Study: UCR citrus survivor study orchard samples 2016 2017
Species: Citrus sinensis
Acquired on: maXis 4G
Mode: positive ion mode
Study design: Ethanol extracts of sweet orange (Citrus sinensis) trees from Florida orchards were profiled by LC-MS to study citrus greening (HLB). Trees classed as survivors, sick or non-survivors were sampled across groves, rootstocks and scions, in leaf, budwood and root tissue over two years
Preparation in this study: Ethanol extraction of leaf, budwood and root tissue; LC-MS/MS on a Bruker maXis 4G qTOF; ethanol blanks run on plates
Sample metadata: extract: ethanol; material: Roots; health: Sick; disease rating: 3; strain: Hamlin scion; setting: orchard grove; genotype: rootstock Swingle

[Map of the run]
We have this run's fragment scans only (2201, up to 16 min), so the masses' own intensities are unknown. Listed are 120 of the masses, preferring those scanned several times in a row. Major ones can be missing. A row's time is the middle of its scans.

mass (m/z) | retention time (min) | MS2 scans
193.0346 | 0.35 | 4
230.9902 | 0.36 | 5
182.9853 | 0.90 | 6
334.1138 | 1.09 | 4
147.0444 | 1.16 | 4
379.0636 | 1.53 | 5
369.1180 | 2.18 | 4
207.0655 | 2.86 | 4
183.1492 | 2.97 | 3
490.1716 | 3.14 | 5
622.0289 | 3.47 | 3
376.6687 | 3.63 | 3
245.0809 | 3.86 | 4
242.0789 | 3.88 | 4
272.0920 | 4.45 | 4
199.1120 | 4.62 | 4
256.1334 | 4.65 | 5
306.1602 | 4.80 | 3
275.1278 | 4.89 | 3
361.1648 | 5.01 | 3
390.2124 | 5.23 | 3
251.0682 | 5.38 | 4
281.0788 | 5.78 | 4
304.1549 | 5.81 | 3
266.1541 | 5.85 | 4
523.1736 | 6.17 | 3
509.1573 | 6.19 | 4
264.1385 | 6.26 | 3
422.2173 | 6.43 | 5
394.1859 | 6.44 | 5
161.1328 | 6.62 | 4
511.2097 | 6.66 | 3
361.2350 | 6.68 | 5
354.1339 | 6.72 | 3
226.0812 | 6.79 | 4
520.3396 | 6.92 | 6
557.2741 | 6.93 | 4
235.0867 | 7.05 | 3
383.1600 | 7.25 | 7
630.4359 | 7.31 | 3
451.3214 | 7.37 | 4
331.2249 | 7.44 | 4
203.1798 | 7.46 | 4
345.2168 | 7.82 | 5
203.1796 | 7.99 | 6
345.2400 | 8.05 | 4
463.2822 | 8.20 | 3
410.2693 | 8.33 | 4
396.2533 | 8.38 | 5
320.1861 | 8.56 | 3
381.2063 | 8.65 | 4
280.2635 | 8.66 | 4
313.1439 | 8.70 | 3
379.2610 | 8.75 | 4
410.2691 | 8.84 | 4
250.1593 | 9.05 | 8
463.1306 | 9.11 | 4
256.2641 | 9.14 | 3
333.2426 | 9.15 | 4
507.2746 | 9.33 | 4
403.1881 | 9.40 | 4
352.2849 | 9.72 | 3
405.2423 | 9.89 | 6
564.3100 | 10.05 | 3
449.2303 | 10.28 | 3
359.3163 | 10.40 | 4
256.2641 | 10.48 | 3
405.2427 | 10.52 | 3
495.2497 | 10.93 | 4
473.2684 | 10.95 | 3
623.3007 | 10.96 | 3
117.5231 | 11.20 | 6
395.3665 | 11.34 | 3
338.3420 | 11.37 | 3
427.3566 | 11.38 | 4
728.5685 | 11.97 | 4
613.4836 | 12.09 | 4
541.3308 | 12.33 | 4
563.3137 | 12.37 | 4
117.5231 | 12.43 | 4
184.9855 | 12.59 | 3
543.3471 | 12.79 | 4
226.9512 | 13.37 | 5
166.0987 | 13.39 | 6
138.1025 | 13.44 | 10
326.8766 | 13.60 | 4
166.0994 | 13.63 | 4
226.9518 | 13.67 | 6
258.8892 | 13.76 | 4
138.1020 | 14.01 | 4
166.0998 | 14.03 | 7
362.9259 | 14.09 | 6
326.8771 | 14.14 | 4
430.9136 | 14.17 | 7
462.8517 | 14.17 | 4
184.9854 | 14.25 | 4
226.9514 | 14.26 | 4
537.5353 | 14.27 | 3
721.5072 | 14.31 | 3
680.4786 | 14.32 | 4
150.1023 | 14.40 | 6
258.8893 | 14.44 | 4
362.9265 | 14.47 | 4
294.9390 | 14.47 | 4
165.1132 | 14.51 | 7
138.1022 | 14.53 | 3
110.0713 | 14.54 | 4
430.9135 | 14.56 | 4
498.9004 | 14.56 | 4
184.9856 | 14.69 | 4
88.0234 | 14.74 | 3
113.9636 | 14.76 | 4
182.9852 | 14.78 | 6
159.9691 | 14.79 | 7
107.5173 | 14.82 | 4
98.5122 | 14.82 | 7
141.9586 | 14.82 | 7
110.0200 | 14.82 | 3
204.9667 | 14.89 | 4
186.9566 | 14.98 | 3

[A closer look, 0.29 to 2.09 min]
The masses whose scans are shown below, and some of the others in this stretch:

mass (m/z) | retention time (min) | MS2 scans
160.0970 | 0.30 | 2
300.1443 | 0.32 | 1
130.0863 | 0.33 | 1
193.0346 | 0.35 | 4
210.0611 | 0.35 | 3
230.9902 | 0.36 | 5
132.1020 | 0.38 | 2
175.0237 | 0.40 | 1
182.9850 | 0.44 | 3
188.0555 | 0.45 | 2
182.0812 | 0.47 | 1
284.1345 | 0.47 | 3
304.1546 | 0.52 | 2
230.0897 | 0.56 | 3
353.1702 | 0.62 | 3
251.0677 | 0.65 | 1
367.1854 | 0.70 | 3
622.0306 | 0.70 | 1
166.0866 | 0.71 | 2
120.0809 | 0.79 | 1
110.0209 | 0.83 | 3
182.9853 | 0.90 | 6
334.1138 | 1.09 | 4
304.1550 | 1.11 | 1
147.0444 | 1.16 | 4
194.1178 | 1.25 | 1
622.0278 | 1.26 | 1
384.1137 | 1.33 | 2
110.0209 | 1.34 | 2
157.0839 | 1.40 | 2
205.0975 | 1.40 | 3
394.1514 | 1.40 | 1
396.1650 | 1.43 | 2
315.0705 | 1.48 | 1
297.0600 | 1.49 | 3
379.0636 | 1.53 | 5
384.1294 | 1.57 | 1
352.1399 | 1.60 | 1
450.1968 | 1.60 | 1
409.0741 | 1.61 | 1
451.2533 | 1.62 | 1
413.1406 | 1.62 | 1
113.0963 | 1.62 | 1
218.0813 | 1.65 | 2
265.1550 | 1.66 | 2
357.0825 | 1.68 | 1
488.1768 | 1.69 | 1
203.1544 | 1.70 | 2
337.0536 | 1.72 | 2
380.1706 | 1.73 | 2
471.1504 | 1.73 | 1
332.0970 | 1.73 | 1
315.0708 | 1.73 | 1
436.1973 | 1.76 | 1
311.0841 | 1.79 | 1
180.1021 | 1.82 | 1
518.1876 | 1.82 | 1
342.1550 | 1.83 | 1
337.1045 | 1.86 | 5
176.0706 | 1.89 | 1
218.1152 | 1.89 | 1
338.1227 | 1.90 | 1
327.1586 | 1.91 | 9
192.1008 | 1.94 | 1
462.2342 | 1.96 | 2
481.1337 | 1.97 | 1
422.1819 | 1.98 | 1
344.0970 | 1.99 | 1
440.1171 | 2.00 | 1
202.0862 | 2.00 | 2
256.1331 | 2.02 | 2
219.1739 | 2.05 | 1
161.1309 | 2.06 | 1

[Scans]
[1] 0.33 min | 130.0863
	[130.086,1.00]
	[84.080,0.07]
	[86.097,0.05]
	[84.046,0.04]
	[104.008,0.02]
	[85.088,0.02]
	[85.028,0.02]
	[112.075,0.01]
Ion C6H12NO2+, likely [M+H]+ of C6H11NO2; structure open.
Structure candidates for C6H11NO2 [M+H]+, most likely first:
2-iminohexanoic acid, CCCCC(=N)C(=O)O, p=0.08
2-imino-3-methylpentanoic acid, CCC(C)C(=N)C(=O)O, p=0.07
other, p=0.85
Peak assignments:
m/z 84.080 C5H10N+ loss of CH2O2
m/z 85.028 C4H5O2+ loss of C2H7N
m/z 86.097 C5H12N+ loss of CO2
m/z 112.075 C6H10NO+ loss of H2O
m/z 130.086 precursor

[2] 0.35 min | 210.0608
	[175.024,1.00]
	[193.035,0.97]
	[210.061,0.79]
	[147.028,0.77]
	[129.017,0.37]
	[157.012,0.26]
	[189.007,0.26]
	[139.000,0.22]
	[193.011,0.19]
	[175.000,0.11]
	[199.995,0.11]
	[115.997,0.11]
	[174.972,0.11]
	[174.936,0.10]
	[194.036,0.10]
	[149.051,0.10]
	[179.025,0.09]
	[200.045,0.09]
Ion formula C6H12NO7+; adduct and structure open. A better scan would help confirm this.
Peak assignments:
m/z 115.997 C3H2NO4+
m/z 129.017 C5H5O4+
m/z 147.028 C5H7O5+ loss of CH5NO2
m/z 175.024 C6H7O6+ loss of H2O + NH3
m/z 193.035 C6H9O7+ loss of NH3
m/z 210.061 precursor

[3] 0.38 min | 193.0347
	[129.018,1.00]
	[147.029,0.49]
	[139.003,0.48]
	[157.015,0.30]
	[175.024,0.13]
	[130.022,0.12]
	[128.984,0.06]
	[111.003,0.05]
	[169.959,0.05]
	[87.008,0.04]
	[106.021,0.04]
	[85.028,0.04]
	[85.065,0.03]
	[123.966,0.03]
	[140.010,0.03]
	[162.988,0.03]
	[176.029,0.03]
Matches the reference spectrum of Citric acid. Formula C6H8O7, ion [M+H]+, structure O=C(O)CC(O)(CC(=O)O)C(=O)O. Belongs to Organic acids and derivatives > Carboxylic acids and derivatives.
Peak assignments:
m/z 129.018 C5H5O4+ loss of CH2O2 + H2O
m/z 147.029 C5H7O5+ loss of CH2O2
m/z 175.024 C6H7O6+ loss of H2O

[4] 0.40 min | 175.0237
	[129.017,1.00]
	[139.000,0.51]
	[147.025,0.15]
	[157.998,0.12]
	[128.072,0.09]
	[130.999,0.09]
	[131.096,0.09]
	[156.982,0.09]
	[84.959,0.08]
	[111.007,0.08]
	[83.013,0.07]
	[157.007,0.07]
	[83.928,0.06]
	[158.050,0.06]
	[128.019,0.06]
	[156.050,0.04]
Appears at about the same time as scan 3, and together they fit one molecule, C6H8O7, as [M+H]+ there and [M+H-H2O]+ here. So this ion is probably C6H7O6+.
Structure candidates, most likely first:
Citric acid, O=C(O)CC(O)(CC(=O)O)C(=O)O as [M+H-H2O]+, p=0.27
2-(3-oxooxiran-2-yl)butanedioic acid, O=C(O)CC(C(=O)O)C1OC1=O as [M+H]+, p=0.03
other, p=0.70
Peak assignments:
m/z 83.013 C4H3O2+ loss of C2H4O4
m/z 111.007 C5H3O3+ loss of CH2O2 + H2O
m/z 129.017 C5H5O4+ loss of CH2O2
m/z 130.999 C4H3O5+ loss of C2H4O

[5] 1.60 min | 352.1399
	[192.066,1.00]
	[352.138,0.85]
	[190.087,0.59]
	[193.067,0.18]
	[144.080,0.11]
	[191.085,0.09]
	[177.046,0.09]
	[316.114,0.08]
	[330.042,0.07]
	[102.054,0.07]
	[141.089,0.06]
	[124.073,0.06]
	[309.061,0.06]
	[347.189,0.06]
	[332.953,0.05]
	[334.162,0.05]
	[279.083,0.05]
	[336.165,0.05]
Ion C17H22NO7+, likely [M+H]+ of C17H21NO7; structure open. A better scan would help confirm this.
Structure candidates for C17H21NO7 [M+H]+, most likely first:
Cn1c(=O)cc(COC2OC(CO)C(O)C(O)C2O)c2ccccc21 (in silico), p=0.07
Cn1c(COC2OC(CO)C(O)C(O)C2O)cc(=O)c2ccccc21 (in silico), p=0.06
other, p=0.87
Peak assignments:
m/z 102.054 C4H8NO2+
m/z 144.080 C10H10N+
m/z 190.087 C11H12NO2+
m/z 191.085 C15H11+
m/z 192.066 C10H10NO3+
m/z 352.138 precursor

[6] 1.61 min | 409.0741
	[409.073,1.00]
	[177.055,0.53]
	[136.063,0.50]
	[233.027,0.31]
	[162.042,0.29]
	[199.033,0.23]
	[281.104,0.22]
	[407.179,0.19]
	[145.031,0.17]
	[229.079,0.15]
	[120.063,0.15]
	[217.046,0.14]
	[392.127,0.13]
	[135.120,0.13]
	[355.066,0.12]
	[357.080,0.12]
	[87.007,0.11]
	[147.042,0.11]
Best ion formula, uncertain: C16H18NaO11+. A better scan would help confirm this.

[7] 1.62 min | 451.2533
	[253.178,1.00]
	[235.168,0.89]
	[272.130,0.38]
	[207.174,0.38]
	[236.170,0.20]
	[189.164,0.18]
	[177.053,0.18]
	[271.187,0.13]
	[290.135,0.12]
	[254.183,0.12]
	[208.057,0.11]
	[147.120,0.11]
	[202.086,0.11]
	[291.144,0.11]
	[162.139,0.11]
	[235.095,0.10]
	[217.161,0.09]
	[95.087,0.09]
Best ion formula, uncertain: C21H39O10+.
Structure candidates for C21H38O10 [M+H]+, most likely first:
Atractyloside B, CC(C)(OC1OC(CO)C(O)C(O)C1O)C1CCC(O)(CO)C2CC(O)C(C)(O)C2C1, p=0.14
other, p=0.86
Peak assignments:
m/z 95.087 C7H11+
m/z 177.053 C10H9O3+
m/z 189.164 C14H21+
m/z 207.174 C14H23O+
m/z 235.095 C13H15O4+
m/z 235.168 C15H23O2+
m/z 253.178 C15H25O3+
m/z 291.144 C13H23O7+

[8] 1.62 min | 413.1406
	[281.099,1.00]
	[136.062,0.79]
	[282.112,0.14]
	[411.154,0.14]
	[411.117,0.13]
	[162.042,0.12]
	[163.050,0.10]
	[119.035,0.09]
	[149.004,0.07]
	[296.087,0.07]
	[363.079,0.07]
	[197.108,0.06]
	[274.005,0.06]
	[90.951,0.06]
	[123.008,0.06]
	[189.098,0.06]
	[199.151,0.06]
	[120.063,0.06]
[M+H]+ of C15H20N6O8, probably N6-Threonylcarbamoyladenosine, CC(O)C(NC(=O)Nc1ncnc2c1ncn2C1OC(CO)C(O)C1O)C(=O)O. Class: Purine nucleosides.
Structure candidates for C15H20N6O8 [M+H]+, most likely first:
N6-Threonylcarbamoyladenosine, CC(O)C(NC(=O)Nc1ncnc2c1ncn2C1OC(CO)C(O)C1O)C(=O)O, p=0.75
CC(O)C(NC(=O)Nc1ncnc2c1ncn2C1(CO)OCC(O)C1O)C(=O)O, p=0.04
CC(O)C(NC(=O)N(c1ncnc2nc[nH]c12)C1OC(CO)C(O)C1O)C(=O)O, p=0.04
other, p=0.17
Peak assignments:
m/z 162.042 C6H4N5O+
m/z 163.050 C8H7N2O2+
m/z 189.098 C6H13N4O3+
m/z 197.108 C13H13N2+
m/z 274.005 C6H4N5O8+
m/z 281.099 C10H13N6O4+ from *n1cnc2c(NC(=O)NC(C(=O)O)C(C)O)ncnc21
m/z 296.087 C12H14N3O6+

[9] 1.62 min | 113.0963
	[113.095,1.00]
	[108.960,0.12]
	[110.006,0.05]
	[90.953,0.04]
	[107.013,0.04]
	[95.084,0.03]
Best ion formula, uncertain: C7H13O+.

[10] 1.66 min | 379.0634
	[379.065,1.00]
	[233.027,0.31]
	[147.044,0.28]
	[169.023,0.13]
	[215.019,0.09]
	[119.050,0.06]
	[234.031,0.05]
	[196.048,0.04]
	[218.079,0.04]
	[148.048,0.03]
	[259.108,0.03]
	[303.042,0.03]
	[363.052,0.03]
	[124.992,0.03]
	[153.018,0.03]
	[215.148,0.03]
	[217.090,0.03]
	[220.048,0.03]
Best ion formula, uncertain: C15H16NaO10+.
Structure candidates for C15H16O10 [M+Na]+, most likely first:
Coumaroyl + C6H9O8, O=C(C=Cc1ccc(O)cc1)OC(C(=O)O)C(O)C(O)C(O)C(=O)O, p=0.15
other, p=0.85
Peak assignments:
m/z 119.050 C8H7O+
m/z 147.044 C9H7O2+
m/z 153.018 C7H5O4+
m/z 215.019 C8H7O7+
m/z 233.027 C6H10NaO8+
m/z 379.065 precursor

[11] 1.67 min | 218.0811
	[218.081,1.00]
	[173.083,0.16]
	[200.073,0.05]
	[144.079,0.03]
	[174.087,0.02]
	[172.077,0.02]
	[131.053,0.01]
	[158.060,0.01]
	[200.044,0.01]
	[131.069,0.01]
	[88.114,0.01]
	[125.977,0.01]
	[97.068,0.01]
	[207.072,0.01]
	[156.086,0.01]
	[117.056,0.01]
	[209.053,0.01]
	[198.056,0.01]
[M+H]+ of C12H11NO3; best candidate, uncertain: 2-(1-methyl-4-oxoquinolin-2-yl)acetic acid, Cn1c(CC(=O)O)cc(=O)c2ccccc21. A better scan would help confirm this.
Structure candidates for C12H11NO3 [M+H]+, most likely first:
2-(1-methyl-4-oxoquinolin-2-yl)acetic acid, Cn1c(CC(=O)O)cc(=O)c2ccccc21, p=0.54
2-(1-methyl-2-oxoquinolin-4-yl)acetic acid, Cn1c(=O)cc(CC(=O)O)c2ccccc21, p=0.05
other, p=0.41
Peak assignments:
m/z 158.060 C10H8NO+ loss of C2H4O2
m/z 172.077 C11H10NO+ loss of CH2O2
m/z 218.081 precursor

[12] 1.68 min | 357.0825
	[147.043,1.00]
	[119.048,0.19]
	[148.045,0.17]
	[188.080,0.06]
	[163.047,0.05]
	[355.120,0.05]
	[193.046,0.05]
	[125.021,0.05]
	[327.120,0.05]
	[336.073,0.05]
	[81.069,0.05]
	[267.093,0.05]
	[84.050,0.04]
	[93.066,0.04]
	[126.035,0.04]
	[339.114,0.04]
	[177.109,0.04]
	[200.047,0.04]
[M+H]+ of C15H16O10, probably Coumaroyl + C6H9O8, O=C(C=Cc1ccc(O)cc1)OC(C(=O)O)C(O)C(O)C(O)C(=O)O. A better scan would help confirm this.
Structure candidates for C15H16O10 [M+H]+, most likely first:
Coumaroyl + C6H9O8, O=C(C=Cc1ccc(O)cc1)OC(C(=O)O)C(O)C(O)C(O)C(=O)O, p=0.73
other, p=0.27
Peak assignments:
m/z 81.069 C6H9+
m/z 147.043 C9H7O2+ coumaroyl acylium

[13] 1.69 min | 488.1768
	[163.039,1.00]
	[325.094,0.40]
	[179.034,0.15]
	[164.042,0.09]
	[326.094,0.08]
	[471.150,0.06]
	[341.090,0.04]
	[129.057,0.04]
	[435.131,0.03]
[M+NH4]+ of C21H26O12; a weak lead is CC1OC(OCC2OC(Oc3ccc4ccc(=O)oc4c3)C(O)C(O)C2O)C(O)C(O)C1O or something close to it. Class: Coumarins and derivatives.
Peak assignments:
m/z 163.039 C9H7O3+
m/z 179.034 C9H7O4+
m/z 325.094 C15H17O8+
m/z 471.150 C21H27O12+ loss of NH3

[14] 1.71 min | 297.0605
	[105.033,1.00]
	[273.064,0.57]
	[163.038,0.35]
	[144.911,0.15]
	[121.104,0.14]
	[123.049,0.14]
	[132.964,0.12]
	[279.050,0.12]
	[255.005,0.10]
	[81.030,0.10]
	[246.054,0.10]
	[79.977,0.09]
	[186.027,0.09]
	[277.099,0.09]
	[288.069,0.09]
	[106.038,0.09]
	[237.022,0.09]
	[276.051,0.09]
Best ion formula, uncertain: C13H13O8+.
Peak assignments:
m/z 105.033 C7H5O+
m/z 163.038 C9H7O3+
m/z 279.050 C13H11O7+ loss of H2O

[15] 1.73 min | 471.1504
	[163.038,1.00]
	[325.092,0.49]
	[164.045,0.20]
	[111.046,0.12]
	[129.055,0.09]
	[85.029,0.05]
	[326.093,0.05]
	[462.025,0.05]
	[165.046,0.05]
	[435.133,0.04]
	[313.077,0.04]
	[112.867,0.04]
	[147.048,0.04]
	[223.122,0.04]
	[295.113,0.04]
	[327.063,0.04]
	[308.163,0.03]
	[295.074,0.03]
Comes out with scan 13, and together they fit one molecule, C21H26O12, as [M+NH4]+ there and [M+H]+ here. That would make the ion C21H27O12+.
Peak assignments:
m/z 85.029 C4H5O2+
m/z 129.055 C6H9O3+
m/z 163.038 C9H7O3+
m/z 325.092 C15H17O8+
m/z 435.133 C21H23O10+ loss of 2 H2O

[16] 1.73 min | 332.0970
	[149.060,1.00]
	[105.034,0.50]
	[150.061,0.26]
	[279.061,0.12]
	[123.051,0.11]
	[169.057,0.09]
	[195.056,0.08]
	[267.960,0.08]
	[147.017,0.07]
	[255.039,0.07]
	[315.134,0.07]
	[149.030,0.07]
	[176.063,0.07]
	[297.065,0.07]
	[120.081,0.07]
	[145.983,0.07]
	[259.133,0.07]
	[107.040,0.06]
Ion C13H18NO9+, likely [M+NH4]+ of C13H14O9; structure open. A better scan would help confirm this.
Structure candidates for C13H14O9 [M+NH4]+, most likely first:
2-benzoyloxy-3,4,5-trihydroxyhexanedioic acid, O=C(OC(C(=O)O)C(O)C(O)C(O)C(=O)O)c1ccccc1, p=0.45
O=C(OC(C(O)C(=O)O)C(O)C(O)C(=O)O)c1ccccc1 (in silico), p=0.04
other, p=0.51
Peak assignments:
m/z 105.034 C7H5O+
m/z 149.060 C9H9O2+

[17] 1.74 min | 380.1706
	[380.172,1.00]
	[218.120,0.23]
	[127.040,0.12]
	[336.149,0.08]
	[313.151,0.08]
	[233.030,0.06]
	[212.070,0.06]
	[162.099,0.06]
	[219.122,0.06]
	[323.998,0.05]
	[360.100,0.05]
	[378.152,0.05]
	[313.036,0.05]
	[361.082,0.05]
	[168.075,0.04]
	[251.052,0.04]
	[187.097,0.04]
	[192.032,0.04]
Ion formula C19H26NO7+; adduct and structure open. A better scan would help confirm this.

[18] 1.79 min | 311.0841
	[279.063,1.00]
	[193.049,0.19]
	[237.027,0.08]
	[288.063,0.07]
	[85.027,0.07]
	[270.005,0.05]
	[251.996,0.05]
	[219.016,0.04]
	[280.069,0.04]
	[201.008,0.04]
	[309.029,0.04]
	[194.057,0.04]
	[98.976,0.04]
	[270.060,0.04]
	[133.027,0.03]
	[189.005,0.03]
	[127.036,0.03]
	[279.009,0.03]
Reads as metal adduct ion.

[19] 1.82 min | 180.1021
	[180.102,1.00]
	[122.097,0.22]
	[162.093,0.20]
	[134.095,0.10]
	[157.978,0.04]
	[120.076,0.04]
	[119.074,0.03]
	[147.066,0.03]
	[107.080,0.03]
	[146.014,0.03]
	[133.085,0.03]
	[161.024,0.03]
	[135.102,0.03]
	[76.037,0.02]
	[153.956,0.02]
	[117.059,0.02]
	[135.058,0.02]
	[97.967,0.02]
Best ion formula, uncertain: C10H14NO2+. Another ion of the same compound would help confirm this.
Peak assignments:
m/z 122.097 C8H12N+ loss of C2H2O2
m/z 134.095 C9H12N+ loss of CH2O2
m/z 162.093 C10H12NO+ loss of H2O
m/z 180.102 precursor

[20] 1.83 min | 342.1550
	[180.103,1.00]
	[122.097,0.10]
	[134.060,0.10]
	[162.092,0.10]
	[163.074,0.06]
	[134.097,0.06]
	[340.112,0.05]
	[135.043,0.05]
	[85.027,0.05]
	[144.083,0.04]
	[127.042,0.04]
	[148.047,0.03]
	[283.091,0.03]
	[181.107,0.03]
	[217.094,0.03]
Best ion formula, uncertain: C16H24NO7+.
Peak assignments:
m/z 122.097 C8H12N+
m/z 134.060 C8H8NO+
m/z 134.097 C9H12N+
m/z 135.043 C8H7O2+
m/z 162.092 C10H12NO+
m/z 163.074 C10H11O2+
m/z 180.103 C10H14NO2+

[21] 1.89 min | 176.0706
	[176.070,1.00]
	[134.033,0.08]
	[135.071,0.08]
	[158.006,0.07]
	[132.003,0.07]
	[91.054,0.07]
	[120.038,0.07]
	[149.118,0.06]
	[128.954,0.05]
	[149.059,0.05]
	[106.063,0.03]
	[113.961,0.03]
Best ion formula, uncertain: C10H10NO2+.

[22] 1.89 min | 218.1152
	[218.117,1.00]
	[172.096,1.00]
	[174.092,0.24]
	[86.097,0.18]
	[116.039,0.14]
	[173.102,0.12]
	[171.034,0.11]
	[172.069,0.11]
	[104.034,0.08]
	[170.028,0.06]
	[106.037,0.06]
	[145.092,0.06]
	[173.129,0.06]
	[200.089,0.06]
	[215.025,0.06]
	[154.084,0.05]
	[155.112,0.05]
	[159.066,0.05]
Fragments with one fitting formula: 104.034 C3H6NO3+, 86.097 C5H12N+. Formula candidates: C8H16N3O4+, score 0.22.

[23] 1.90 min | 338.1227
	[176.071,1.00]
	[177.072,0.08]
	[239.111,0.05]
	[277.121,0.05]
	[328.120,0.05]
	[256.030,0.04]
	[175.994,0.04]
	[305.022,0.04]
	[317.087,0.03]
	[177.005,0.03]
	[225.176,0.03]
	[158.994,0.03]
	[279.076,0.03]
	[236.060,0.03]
Ion C16H20NO7+, likely [M+H]+ of C16H19NO7; structure open. A better scan would help confirm this.
Structure candidates for C16H19NO7 [M+H]+, most likely first:
Cn1c(=O)cc(OC2OC(CO)C(O)C(O)C2O)c2ccccc21 (in silico), p=0.13
other, p=0.87
Peak assignments:
m/z 176.071 C10H10NO2+

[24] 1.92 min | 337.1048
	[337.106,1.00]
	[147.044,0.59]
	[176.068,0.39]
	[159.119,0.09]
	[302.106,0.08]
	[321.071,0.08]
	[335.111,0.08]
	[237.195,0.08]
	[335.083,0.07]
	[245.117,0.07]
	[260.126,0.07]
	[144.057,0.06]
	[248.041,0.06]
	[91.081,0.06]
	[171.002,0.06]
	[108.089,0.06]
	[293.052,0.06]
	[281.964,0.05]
Best ion formula, uncertain: C18H18NaO5+. A better scan would help confirm this.
Peak assignments:
m/z 147.044 C9H7O2+
m/z 245.117 C15H17O3+ loss of C3HNaO2
m/z 321.071 C17H14NaO5+ loss of CH4
m/z 337.106 precursor

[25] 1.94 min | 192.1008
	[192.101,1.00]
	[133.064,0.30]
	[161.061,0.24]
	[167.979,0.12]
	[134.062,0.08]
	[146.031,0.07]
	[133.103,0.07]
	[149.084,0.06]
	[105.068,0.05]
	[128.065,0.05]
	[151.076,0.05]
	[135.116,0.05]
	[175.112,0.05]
Best ion formula, uncertain: C11H14NO2+.
Peak assignments:
m/z 133.064 C9H9O+ loss of C2H5NO
m/z 151.076 C9H11O2+ loss of C2H3N
m/z 161.061 C10H9O2+ loss of CH5N
m/z 192.101 precursor

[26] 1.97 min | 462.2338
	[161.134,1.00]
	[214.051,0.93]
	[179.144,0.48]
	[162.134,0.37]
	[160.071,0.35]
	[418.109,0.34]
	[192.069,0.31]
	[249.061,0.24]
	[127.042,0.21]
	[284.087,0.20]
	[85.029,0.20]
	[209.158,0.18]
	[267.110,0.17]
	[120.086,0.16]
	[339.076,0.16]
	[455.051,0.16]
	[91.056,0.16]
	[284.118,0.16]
Best ion formula, uncertain: C21H36NO10+. A better scan would help confirm this.
Peak assignments:
m/z 85.029 C4H5O2+
m/z 161.134 C12H17+
m/z 179.144 C12H19O+
m/z 214.051 C12H8NO3+
m/z 249.061 C9H13O8+

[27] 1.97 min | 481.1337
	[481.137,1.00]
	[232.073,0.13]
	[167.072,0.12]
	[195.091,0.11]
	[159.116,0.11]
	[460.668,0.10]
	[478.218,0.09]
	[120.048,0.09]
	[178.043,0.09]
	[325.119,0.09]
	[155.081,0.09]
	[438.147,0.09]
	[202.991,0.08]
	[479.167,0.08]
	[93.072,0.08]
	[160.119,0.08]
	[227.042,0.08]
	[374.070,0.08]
Ion formula C22H25O12+; adduct and structure open. A better scan would help confirm this.

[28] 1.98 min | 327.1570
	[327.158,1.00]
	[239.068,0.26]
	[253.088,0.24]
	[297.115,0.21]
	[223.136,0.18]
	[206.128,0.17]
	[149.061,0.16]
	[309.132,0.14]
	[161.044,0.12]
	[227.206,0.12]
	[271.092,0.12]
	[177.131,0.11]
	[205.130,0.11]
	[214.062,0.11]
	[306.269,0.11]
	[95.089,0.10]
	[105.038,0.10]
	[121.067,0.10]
Best ion formula, uncertain: C20H23O4+. A better scan would help confirm this.

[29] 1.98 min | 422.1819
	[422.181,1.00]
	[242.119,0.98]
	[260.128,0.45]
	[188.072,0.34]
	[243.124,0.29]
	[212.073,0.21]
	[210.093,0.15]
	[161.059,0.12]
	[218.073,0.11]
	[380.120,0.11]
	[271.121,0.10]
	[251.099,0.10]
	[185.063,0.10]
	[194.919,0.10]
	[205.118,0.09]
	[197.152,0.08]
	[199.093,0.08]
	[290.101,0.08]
Ion C22H24N5O4+, likely [M+H]+ of C22H23N5O4; structure open. A better scan would help confirm this.
Peak assignments:
m/z 188.072 C11H10NO2+
m/z 205.118 C8H17N2O4+
m/z 242.119 C15H16NO2+
m/z 260.128 C15H18NO3+
m/z 422.181 precursor

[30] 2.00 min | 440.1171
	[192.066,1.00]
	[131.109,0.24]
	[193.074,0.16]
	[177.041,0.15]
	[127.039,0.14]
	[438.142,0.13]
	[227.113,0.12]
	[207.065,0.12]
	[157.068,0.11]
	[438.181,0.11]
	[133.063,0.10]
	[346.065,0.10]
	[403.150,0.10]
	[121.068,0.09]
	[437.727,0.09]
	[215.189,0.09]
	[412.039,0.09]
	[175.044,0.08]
Best ion formula, uncertain: C19H22NO11+.
Peak assignments:
m/z 127.039 C6H7O3+
m/z 192.066 C10H10NO3+
m/z 207.065 C11H11O4+

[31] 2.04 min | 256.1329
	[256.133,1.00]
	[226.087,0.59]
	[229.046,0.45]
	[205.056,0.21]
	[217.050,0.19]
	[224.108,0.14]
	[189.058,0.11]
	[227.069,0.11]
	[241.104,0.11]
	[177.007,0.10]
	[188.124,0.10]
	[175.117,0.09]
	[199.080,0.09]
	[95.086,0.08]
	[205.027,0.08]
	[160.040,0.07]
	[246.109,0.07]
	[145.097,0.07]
Best ion formula, uncertain: C16H18NO2+.

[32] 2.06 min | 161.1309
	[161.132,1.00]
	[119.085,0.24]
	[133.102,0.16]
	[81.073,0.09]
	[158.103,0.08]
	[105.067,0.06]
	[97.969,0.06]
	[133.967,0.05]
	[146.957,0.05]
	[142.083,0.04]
Best ion formula, uncertain: C12H17+. A better scan would help confirm this.

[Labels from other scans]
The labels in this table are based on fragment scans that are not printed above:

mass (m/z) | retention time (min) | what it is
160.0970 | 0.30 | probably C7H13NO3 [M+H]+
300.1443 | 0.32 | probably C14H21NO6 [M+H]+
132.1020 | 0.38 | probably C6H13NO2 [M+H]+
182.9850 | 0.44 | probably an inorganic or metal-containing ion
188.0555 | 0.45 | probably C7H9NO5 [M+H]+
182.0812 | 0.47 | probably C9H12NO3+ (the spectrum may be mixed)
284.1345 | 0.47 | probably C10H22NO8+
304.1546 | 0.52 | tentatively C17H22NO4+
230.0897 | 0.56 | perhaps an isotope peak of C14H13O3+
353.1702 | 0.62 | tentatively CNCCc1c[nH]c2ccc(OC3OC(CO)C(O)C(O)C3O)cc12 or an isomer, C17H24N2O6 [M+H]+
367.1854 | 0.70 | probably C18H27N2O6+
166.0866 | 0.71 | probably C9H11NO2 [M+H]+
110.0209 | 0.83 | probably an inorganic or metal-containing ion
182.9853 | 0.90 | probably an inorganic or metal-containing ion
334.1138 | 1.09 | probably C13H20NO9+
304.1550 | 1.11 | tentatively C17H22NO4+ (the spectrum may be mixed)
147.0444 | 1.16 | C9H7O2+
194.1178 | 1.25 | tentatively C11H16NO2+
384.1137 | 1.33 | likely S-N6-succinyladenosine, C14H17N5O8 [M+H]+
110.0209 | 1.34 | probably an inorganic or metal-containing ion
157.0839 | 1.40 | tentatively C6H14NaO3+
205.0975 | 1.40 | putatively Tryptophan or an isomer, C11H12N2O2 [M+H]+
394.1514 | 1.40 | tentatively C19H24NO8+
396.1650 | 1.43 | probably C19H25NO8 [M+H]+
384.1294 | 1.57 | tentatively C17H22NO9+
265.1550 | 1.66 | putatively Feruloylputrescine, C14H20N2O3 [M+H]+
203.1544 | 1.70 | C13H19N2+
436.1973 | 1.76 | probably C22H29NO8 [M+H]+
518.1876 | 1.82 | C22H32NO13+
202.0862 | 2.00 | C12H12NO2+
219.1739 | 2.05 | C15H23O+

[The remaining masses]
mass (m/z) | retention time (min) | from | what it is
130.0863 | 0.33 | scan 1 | probably C6H11NO2 [M+H]+
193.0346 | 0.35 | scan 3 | putatively Citric acid, C6H8O7 [M+H]+
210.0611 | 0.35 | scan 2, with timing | probably [M+NH4]+ of the molecule that gives 193.0346 (putatively Citric acid)
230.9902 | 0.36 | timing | probably [M+K]+ of the molecule that gives 193.0346 (putatively Citric acid)
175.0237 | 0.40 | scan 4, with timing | probably [M+H-H2O]+ of the molecule that gives 193.0346 (putatively Citric acid)
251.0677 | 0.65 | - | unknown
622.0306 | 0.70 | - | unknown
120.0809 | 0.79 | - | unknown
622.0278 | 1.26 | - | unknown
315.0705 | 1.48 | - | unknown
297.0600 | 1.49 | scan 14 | tentatively C13H13O8+
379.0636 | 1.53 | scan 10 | tentatively C15H16NaO10+
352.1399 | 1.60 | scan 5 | probably C17H21NO7 [M+H]+
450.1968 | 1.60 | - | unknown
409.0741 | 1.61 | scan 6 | tentatively C16H18NaO11+
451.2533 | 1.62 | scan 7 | tentatively C21H39O10+
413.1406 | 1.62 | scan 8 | likely N6-Threonylcarbamoyladenosine, C15H20N6O8 [M+H]+
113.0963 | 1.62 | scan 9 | tentatively C7H13O+
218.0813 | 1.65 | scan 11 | tentatively 2-(1-methyl-4-oxoquinolin-2-yl)acetic acid, C12H11NO3 [M+H]+
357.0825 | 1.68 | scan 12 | likely Coumaroyl + C6H9O8, C15H16O10 [M+H]+
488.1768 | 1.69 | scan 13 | tentatively CC1OC(OCC2OC(Oc3ccc4ccc(=O)oc4c3)C(O)C(O)C2O)C(O)C(O)C1O or an isomer, C21H26O12 [M+NH4]+
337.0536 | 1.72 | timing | probably [M+Na]+ of the molecule that gives 332.0970 (C13H14O9)
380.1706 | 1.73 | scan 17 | probably C19H26NO7+
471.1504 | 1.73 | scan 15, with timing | probably [M+H]+ of the molecule that gives 488.1768 (C21H26O12)
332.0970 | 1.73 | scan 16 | probably C13H14O9 [M+NH4]+
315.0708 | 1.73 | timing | probably [M+H]+ of the molecule that gives 332.0970 (C13H14O9)
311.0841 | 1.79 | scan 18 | probably a metal adduct ion
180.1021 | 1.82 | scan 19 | tentatively C10H14NO2+
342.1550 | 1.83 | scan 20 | tentatively C16H24NO7+
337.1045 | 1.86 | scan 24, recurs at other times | tentatively C18H18NaO5+ (perhaps background, or a peak's tail)
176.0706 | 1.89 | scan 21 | tentatively C10H10NO2+
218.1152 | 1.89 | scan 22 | unknown
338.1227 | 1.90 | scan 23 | probably C16H19NO7 [M+H]+
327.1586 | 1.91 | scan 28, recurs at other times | tentatively C20H23O4+ (perhaps background, or a peak's tail)
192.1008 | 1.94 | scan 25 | tentatively C11H14NO2+
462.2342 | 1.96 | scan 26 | tentatively C21H36NO10+
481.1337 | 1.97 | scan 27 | probably C22H25O12+
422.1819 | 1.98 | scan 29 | probably C22H23N5O4 [M+H]+
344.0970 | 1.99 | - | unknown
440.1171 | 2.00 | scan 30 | tentatively C19H22NO11+
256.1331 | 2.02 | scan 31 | tentatively C16H18NO2+
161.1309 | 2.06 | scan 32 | tentatively C12H17+

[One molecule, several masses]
- At 0.35 min, 4 masses probably come from one molecule, putatively Citric acid (C6H8O7): 193.0346 [M+H]+, 210.0611 [M+NH4]+, 230.9902 [M+K]+ and 175.0237 [M+H-H2O]+.
- At 1.69 min, 2 masses probably come from one molecule, tentatively CC1OC(OCC2OC(Oc3ccc4ccc(=O)oc4c3)C(O)C(O)C2O)C(O)C(O)C1O or an isomer (C21H26O12): 488.1768 [M+NH4]+ and 471.1504 [M+H]+.
- At 1.73 min, 3 masses probably come from one molecule, C13H14O9: 332.0970 [M+NH4]+, 315.0708 [M+H]+ and 337.0536 [M+Na]+.